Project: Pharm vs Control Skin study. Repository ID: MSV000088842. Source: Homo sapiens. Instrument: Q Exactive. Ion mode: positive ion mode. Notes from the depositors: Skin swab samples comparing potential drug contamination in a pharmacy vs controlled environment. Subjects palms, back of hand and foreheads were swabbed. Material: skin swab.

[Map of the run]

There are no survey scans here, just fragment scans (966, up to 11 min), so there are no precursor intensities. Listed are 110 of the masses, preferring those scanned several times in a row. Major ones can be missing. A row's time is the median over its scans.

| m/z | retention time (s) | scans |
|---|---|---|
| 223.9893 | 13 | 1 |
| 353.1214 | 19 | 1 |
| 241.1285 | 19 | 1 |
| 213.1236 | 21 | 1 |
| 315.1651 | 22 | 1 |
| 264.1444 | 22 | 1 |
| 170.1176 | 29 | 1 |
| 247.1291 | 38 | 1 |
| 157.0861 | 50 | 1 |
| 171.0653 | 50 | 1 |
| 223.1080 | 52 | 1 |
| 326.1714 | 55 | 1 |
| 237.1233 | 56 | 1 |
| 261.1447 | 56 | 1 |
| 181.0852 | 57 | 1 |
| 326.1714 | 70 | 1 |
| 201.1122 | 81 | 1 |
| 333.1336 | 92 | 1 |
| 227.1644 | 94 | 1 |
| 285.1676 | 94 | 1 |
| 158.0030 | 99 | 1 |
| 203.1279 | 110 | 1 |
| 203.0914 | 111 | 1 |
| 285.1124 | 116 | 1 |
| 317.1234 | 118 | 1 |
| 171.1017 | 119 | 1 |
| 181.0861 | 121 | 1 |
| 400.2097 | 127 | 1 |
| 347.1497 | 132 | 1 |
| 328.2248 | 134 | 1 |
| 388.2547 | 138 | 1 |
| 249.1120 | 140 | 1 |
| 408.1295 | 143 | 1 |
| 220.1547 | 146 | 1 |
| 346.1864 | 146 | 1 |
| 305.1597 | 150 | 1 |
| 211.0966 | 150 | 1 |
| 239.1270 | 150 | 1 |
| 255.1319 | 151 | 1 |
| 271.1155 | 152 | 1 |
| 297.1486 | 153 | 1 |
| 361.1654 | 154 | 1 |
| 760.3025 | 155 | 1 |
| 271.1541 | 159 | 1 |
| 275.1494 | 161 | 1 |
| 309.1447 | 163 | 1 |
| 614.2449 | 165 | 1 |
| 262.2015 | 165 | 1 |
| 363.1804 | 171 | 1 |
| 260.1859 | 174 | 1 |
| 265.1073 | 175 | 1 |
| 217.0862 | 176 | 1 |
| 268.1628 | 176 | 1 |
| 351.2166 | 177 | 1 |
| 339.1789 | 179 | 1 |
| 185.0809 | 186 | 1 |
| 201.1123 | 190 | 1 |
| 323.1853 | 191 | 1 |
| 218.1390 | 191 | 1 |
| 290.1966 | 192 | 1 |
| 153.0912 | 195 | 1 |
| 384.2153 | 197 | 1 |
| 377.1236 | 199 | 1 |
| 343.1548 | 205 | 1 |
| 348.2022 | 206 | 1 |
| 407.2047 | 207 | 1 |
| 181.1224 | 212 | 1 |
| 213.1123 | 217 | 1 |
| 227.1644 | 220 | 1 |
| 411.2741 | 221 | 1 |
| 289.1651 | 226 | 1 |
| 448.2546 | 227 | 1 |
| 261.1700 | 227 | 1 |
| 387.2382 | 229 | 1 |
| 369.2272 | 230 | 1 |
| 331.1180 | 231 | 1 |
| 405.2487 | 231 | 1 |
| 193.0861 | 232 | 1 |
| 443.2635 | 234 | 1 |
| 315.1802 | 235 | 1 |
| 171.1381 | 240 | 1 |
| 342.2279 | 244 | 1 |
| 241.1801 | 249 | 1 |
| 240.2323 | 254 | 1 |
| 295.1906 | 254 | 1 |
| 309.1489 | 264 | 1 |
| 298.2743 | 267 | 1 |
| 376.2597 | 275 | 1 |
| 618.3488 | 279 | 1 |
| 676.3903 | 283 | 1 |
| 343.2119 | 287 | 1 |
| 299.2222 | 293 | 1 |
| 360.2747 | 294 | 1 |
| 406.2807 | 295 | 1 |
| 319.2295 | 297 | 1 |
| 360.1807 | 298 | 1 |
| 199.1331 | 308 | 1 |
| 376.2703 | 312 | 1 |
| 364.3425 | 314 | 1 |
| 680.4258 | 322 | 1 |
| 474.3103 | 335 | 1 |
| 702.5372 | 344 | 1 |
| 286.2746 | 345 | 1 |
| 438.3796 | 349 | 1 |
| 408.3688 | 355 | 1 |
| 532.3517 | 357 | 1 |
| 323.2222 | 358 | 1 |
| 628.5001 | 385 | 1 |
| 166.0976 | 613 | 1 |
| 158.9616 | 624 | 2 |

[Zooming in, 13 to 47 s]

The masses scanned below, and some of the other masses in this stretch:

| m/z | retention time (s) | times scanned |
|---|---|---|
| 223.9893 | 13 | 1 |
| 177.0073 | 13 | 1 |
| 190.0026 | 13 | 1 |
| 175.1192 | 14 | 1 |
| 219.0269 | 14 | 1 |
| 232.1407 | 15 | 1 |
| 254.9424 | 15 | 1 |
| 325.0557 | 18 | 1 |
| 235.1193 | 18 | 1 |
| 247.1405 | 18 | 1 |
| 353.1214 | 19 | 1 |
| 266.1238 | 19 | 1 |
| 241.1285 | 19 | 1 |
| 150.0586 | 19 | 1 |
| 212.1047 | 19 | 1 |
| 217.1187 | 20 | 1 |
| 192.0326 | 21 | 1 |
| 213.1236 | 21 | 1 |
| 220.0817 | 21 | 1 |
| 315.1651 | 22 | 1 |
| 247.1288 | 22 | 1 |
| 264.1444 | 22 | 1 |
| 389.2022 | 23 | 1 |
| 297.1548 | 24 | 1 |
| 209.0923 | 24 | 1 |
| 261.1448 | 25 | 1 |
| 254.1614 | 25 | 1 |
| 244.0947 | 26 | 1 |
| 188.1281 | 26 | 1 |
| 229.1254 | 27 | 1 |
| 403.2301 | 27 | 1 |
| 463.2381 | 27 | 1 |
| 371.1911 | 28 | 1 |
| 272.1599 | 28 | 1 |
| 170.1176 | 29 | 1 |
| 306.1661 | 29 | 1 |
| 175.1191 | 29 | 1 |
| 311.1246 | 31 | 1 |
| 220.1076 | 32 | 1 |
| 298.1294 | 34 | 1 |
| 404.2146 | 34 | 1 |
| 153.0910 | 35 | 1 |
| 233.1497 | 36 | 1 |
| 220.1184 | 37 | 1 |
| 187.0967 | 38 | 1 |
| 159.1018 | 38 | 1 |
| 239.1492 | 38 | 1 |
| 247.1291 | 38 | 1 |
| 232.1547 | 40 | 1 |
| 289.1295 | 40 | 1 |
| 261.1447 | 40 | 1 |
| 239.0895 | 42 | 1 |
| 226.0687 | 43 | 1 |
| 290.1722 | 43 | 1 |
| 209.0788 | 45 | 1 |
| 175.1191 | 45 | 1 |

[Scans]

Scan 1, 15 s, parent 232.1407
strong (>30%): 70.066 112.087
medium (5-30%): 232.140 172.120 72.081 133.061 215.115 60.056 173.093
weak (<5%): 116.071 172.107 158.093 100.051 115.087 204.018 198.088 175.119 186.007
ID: Tentatively Arginylglycine, N=C(N)NCCCC(N)C(=O)NCC(=O)O or a related isomer (C8H17N5O3, [M+H]+). Likely class: Carboxylic acids and derivatives.
Fragment ions: 232.140: C8H18N5O3+ (precursor) | 215.115: C8H15N4O3+ loss of NH3 | 173.093: C7H13N2O3+ loss of CH5N3 | 172.120: C6H14N5O+ loss of C2H4O2 | 172.107: C7H14N3O2+ loss of CH4N2O | 133.061: C4H9N2O3+ loss of C4H9N3 | 116.071: C5H10NO2+ | 112.087: C5H10N3+ | 72.081: C4H10N+ | 70.066: C4H8N+

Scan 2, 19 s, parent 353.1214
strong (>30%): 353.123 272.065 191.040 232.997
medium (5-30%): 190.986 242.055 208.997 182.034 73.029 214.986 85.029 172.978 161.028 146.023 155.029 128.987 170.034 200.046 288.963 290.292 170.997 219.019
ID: Composition C12H26KO9+; not identified further. This ion alone may not settle the call.

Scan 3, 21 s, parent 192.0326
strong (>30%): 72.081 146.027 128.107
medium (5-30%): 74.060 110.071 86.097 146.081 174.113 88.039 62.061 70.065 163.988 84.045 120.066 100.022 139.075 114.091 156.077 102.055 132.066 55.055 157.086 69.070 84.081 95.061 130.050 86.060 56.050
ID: Best ion formula, uncertain: C6H10NO4S+. Likely class: Carboxylic acids and derivatives.
Fragment ions: 146.027: C5H8NO2S+ loss of CH2O2 | 132.066: C5H10NO3+ loss of COS | 130.050: C5H8NO3+ loss of CH2OS | 120.066: C4H10NO3+ loss of C2OS | 102.055: C4H8NO2+ loss of C2H2O2S | 100.022: C4H6NS+ loss of C2H4O4 | 88.039: C3H6NO2+ | 86.060: C4H8NO+ | 84.081: C5H10N+ | 84.045: C4H6NO+ | 74.060: C3H8NO+ | 72.081: C4H10N+ | 70.065: C4H8N+ | 69.070: C5H9+ | 62.061: C2H8NO+ | 56.050: C3H6N+ | 55.055: C4H7+
Chance of each structure for C6H9NO4S [M+H]+: 0.13 2-methyl-1,3-thiazolidine-2,4-dicarboxylic acid, CC1(C(=O)O)NC(C(=O)O)CS1 | 0.87 other

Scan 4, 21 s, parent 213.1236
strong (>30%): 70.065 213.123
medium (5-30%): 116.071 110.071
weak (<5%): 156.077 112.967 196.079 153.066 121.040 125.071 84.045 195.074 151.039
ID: [M+H]+ of C10H16N2O3; probably Pro-Pro, O=C(O)C1CCCN1C(=O)C1CCCN1 or a near isomer. Likely class: Carboxylic acids and derivatives.
Fragment ions: 213.123: C10H17N2O3+ (precursor) | 116.071: C5H10NO2+ loss of C5H7NO | 70.065: C4H8N+

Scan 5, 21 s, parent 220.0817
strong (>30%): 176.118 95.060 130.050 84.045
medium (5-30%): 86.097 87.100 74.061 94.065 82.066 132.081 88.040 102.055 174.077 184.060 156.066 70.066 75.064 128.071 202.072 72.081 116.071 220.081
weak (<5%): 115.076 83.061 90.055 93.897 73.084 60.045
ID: Ion C8H14NO6+, likely [M+H]+ of C8H13NO6; structure open.
Fragment ions: 220.081: C8H14NO6+ (precursor) | 202.072: C8H12NO5+ loss of H2O | 184.060: C8H10NO4+ loss of 2 H2O | 174.077: C7H12NO4+ loss of CH2O2 | 156.066: C7H10NO3+ loss of CH2O2 + H2O | 130.050: C5H8NO3+ loss of C3H6O3 | 128.071: C6H10NO2+ loss of C2H4O4 | 116.071: C5H10NO2+ | 115.076: C6H11O2+ | 102.055: C4H8NO2+ | 94.065: C6H8N+ | 90.055: C3H8NO2+ | 88.040: C3H6NO2+ | 86.097: C5H12N+ | 84.045: C4H6NO+ | 82.066: C5H8N+ | 74.061: C3H8NO+ | 72.081: C4H10N+ | 70.066: C4H8N+

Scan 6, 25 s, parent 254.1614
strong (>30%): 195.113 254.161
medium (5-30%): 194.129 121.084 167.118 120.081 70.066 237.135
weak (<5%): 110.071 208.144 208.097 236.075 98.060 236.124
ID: Composition C11H20N5O2+; not identified further.
Fragment ions: 254.161: C11H20N5O2+ (precursor) | 237.135: C11H17N4O2+ loss of NH3 | 195.113: C10H15N2O2+ loss of CH5N3 | 194.129: C10H16N3O+ loss of CH4N2O | 167.118: C9H15N2O+ loss of C2H5N3O | 120.081: C8H10N+ | 110.071: C5H8N3+ | 70.066: C4H8N+

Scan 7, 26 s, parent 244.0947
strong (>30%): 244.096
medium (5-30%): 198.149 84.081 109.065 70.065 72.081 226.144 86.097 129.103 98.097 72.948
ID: By mass alone: 129.103 C6H13N2O+, 109.065 C7H9O+, 98.097 C6H12N+, 86.097 C5H12N+, 84.081 C5H10N+, 72.081 C4H10N+, 70.065 C4H8N+. Formula: undetermined. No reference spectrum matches.

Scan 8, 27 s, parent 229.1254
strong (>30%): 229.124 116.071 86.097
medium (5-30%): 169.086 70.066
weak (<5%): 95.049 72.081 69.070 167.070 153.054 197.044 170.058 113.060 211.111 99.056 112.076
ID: By mass alone: 116.071 C5H10NO2+, 95.049 C6H7O+. Formula: undetermined. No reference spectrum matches.

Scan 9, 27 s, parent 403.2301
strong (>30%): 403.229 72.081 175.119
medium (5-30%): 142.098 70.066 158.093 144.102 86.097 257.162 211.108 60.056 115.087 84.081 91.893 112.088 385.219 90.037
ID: Ion C16H31N6O6+, likely [M+H]+ of C16H30N6O6; structure open. Likely class: Polypeptides.
Fragment ions: 403.229: C16H31N6O6+ (precursor) | 385.219: C16H29N6O5+ loss of H2O | 257.162: C11H21N4O3+ | 211.108: C10H15N2O3+ | 175.119: C6H15N4O2+ | 158.093: C6H12N3O2+ | 144.102: C7H14NO2+ | 142.098: C6H12N3O+ | 115.087: C5H11N2O+ | 112.088: C5H10N3+ | 86.097: C5H12N+ | 84.081: C5H10N+ | 72.081: C4H10N+ | 70.066: C4H8N+

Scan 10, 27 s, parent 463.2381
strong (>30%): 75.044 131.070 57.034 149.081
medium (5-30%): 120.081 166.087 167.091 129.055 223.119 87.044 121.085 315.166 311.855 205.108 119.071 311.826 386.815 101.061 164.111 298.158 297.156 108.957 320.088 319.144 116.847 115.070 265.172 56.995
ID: By mass alone: 149.081 C6H13O4+, 131.070 C6H11O3+, 120.081 C8H10N+, 119.071 C5H11O3+, 87.044 C4H7O2+, 75.044 C3H7O2+, 57.034 C3H5O+. Formula: undetermined. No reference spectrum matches.

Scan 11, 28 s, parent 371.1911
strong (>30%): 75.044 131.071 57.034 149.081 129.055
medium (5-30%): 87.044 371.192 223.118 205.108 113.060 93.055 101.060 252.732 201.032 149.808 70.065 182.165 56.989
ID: Best ion formula, uncertain: C15H31O10+. This ion alone may not settle the call.
Fragment ions: 371.192: C15H31O10+ (precursor) | 223.118: C9H19O6+ | 205.108: C9H17O5+ | 149.081: C6H13O4+ | 131.071: C6H11O3+ | 129.055: C6H9O3+ | 113.060: C6H9O2+ | 101.060: C5H9O2+ | 93.055: C3H9O3+ | 87.044: C4H7O2+ | 75.044: C3H7O2+ | 57.034: C3H5O+

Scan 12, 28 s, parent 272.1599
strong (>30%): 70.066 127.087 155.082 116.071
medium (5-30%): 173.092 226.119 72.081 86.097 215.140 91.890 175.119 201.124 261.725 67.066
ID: Tentatively Gly-Pro-Val, CC(C)C(NC(=O)C1CCCN1C(=O)CN)C(=O)O or a related isomer (C12H21N3O4, [M+H]+).
Fragment ions: 226.119: C10H16N3O3+ loss of C2H6O | 215.140: C10H19N2O3+ loss of C2H3NO | 201.124: C9H17N2O3+ loss of C3H5NO | 173.092: C7H13N2O3+ loss of C5H9NO | 155.082: C7H11N2O2+ | 127.087: C6H11N2O+ | 116.071: C5H10NO2+ | 86.097: C5H12N+ | 72.081: C4H10N+ | 70.066: C4H8N+

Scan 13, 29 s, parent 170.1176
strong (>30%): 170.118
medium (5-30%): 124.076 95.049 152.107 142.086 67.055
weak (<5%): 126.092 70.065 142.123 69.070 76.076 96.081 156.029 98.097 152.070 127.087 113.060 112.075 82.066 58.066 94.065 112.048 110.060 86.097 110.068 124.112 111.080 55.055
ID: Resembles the [M+H-2H2O]+ spectrum of pantothenic acid (CC(C)(CO)C(O)C(=O)NCCC(=O)O, m/z 184.0968); the precursor differs by +H2 -O. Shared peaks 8, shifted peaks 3. That gives C9H16NO2+. Treat the relationship as a lead only.
Fragment ions: 170.118: C9H16NO2+ (precursor) | 152.107: C9H14NO+ loss of H2O | 142.123: C8H16NO+ loss of CO | 142.086: C7H12NO2+ loss of C2H4 | 124.076: C7H10NO+ loss of C2H6O | 113.060: C6H9O2+ loss of C3H7N | 112.075: C6H10NO+ loss of C3H6O | 98.097: C6H12N+ loss of C3H4O2 | 96.081: C6H10N+ loss of C3H6O2 | 95.049: C6H7O+ loss of C3H9NO | 86.097: C5H12N+ loss of C4H4O2 | 69.070: C5H9+ | 67.055: C5H7+

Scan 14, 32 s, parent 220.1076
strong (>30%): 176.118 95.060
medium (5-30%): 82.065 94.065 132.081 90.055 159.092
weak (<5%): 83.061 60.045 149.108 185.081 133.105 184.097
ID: Ion C11H14N3O2+, likely [M+H]+ of C11H13N3O2; structure open.
Fragment ions: 176.118: C10H14N3+ loss of CO2 | 159.092: C10H11N2+ loss of CH3NO2 | 132.081: C9H10N+ loss of C2H4N2O2 | 95.060: C5H7N2+ | 94.065: C6H8N+ | 90.055: C3H8NO2+ | 83.061: C4H7N2+ | 82.065: C5H8N+

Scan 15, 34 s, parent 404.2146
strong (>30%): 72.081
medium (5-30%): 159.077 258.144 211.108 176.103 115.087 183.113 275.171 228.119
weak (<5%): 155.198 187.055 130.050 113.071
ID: Tentatively CC(C)C(NC(=O)C(N)CCC(=O)O)C(=O)NC(CCCNC(N)=O)C(=O)O or a related isomer (C16H29N5O7, [M+H]+).
Fragment ions: 275.171: C11H23N4O4+ | 228.119: C6H18N3O6+ | 211.108: C10H15N2O3+ | 183.113: C9H15N2O2+ | 176.103: C6H14N3O3+ | 159.077: C6H11N2O3+ | 115.087: C5H11N2O+ | 72.081: C4H10N+

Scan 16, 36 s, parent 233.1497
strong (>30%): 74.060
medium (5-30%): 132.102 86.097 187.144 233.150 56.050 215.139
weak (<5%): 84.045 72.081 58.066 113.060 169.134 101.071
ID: Ion C10H21N2O4+, likely [M+H]+ of C10H20N2O4; structure open. Likely class: Carboxylic acids and derivatives.
Fragment ions: 233.150: C10H21N2O4+ (precursor) | 215.139: C10H19N2O3+ loss of H2O | 187.144: C9H19N2O2+ loss of CH2O2 | 132.102: C6H14NO2+ | 86.097: C5H12N+ | 74.060: C3H8NO+ | 56.050: C3H6N+

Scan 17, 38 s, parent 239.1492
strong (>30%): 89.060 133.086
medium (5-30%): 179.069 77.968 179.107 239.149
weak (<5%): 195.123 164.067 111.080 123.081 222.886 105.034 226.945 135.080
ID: Ion C10H23O6+, likely [M+H]+ of C10H22O6; structure open.
Fragment ions: 239.149: C10H23O6+ (precursor) | 195.123: C8H19O5+ loss of C2H4O | 133.086: C6H13O3+ | 123.081: C8H11O+ | 111.080: C7H11O+ | 105.034: C7H5O+ | 89.060: C4H9O2+
Chance of each structure for C10H22O6 [M+H]+: 0.44 pentaethylene glycol, OCCOCCOCCOCCOCCO | 0.56 other

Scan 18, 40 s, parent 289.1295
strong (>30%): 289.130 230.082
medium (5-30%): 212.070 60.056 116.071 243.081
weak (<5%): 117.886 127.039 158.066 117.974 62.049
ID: Best ion formula, uncertain: C14H17N4O3+.
Fragment ions: 289.130: C14H17N4O3+ (precursor) | 230.082: C13H12NO3+ loss of CH5N3 | 212.070: C13H10NO2+ loss of CH7N3O | 127.039: C6H7O3+ | 116.071: C5H10NO2+

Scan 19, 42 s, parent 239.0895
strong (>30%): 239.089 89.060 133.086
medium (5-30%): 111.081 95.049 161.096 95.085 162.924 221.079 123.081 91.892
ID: Best ion formula, uncertain: C10H16NaO5+. This scan alone may not settle the call.
Fragment ions: 239.089: C10H16NaO5+ (precursor) | 221.079: C10H14NaO4+ loss of H2O | 133.086: C6H13O3+ | 123.081: C8H11O+ | 111.081: C7H11O+ | 95.085: C7H11+ | 95.049: C6H7O+ | 89.060: C4H9O2+

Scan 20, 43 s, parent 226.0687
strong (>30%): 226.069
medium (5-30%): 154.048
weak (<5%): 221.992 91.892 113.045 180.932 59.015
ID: Best ion formula, uncertain: C8H13NNaO5+. This scan alone may not settle the call.
Fragment ions: 226.069: C8H13NNaO5+ (precursor) | 154.048: C5H9NNaO3+ loss of C3H4O2

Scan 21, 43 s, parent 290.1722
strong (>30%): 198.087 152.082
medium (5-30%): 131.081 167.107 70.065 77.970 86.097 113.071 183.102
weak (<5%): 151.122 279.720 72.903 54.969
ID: By mass alone: 131.081 C5H11N2O2+, 86.097 C5H12N+, 70.065 C4H8N+. Formula: undetermined. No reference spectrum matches.

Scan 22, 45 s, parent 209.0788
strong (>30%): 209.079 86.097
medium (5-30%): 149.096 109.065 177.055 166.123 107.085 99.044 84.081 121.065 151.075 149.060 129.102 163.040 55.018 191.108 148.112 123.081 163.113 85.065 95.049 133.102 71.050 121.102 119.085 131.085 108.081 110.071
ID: By mass alone: 131.085 C10H11+, 129.102 C6H13N2O+, 123.081 C8H11O+, 109.065 C7H9O+, 107.085 C8H11+, 99.044 C5H7O2+, 95.049 C6H7O+, 71.050 C4H7O+. Formula: undetermined. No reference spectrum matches.

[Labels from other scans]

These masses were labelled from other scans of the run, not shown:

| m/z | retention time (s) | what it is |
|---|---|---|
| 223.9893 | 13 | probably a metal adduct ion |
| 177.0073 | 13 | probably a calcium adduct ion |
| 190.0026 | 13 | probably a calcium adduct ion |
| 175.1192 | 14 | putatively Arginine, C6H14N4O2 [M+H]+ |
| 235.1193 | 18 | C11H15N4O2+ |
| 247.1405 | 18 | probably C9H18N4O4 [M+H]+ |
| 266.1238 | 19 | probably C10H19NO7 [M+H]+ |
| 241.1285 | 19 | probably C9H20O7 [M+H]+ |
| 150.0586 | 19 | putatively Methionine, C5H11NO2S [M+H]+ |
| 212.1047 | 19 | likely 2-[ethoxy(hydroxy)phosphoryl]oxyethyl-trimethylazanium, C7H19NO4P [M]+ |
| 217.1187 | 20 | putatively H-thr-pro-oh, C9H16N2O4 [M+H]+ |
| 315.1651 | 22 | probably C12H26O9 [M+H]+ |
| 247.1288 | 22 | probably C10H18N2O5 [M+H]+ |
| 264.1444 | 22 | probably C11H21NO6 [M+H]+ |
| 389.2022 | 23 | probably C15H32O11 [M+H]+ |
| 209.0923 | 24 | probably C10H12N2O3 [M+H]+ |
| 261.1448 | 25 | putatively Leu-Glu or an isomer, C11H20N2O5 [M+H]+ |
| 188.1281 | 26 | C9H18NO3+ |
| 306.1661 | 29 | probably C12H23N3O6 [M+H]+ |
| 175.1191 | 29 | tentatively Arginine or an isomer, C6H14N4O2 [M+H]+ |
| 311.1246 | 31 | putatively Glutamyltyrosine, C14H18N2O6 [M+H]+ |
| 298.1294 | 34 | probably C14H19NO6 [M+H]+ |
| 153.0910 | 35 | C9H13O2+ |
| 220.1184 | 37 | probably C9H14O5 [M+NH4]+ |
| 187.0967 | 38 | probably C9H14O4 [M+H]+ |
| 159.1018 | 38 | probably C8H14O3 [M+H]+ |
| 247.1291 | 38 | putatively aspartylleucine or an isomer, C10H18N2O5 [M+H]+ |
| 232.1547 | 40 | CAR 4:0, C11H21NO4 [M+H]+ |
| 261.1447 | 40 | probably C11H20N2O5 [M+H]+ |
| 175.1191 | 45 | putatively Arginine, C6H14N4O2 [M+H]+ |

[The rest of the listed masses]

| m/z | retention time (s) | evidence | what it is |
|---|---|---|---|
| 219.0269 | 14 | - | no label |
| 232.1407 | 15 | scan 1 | tentatively Arginylglycine or an isomer, C8H17N5O3 [M+H]+ |
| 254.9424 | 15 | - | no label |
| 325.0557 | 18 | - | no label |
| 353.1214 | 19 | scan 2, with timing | probably [M+K]+ of the molecule that gives 315.1651 (C12H26O9) |
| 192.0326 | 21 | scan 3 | tentatively C6H10NO4S+ |
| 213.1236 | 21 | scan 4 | likely Pro-Pro or an isomer, C10H16N2O3 [M+H]+ |
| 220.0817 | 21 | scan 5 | probably C8H13NO6 [M+H]+ |
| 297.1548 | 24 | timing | probably [M+H-H2O]+ of the molecule that gives 315.1651 (C12H26O9) |
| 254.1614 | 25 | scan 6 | C11H20N5O2+ |
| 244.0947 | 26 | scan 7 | no label |
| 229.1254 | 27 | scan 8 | no label |
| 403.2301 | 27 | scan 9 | probably C16H30N6O6 [M+H]+ |
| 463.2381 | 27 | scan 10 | no label |
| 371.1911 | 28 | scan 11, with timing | probably [M+H-H2O]+ of the molecule that gives 389.2022 (C15H32O11) |
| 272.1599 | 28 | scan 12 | tentatively Gly-Pro-Val or an isomer, C12H21N3O4 [M+H]+ |
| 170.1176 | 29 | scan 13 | C9H16NO2+ |
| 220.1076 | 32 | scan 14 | probably C11H13N3O2 [M+H]+ |
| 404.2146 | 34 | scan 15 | tentatively CC(C)C(NC(=O)C(N)CCC(=O)O)C(=O)NC(CCCNC(N)=O)C(=O)O or an isomer, C16H29N5O7 [M+H]+ |
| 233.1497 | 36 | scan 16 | probably C10H20N2O4 [M+H]+ |
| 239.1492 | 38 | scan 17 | probably C10H22O6 [M+H]+ |
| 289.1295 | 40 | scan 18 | tentatively C14H17N4O3+ |
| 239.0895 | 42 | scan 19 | tentatively C10H16NaO5+ |
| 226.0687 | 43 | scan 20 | tentatively C8H13NNaO5+ |
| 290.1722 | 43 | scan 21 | no label |
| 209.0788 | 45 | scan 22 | no label |

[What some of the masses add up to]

- At 22 s, 3 masses probably come from one molecule, C12H26O9: 315.1651 [M+H]+, 353.1214 [M+K]+ and 297.1548 [M+H-H2O]+.
- At 23 s, 2 masses probably come from one molecule, C15H32O11: 389.2022 [M+H]+ and 371.1911 [M+H-H2O]+.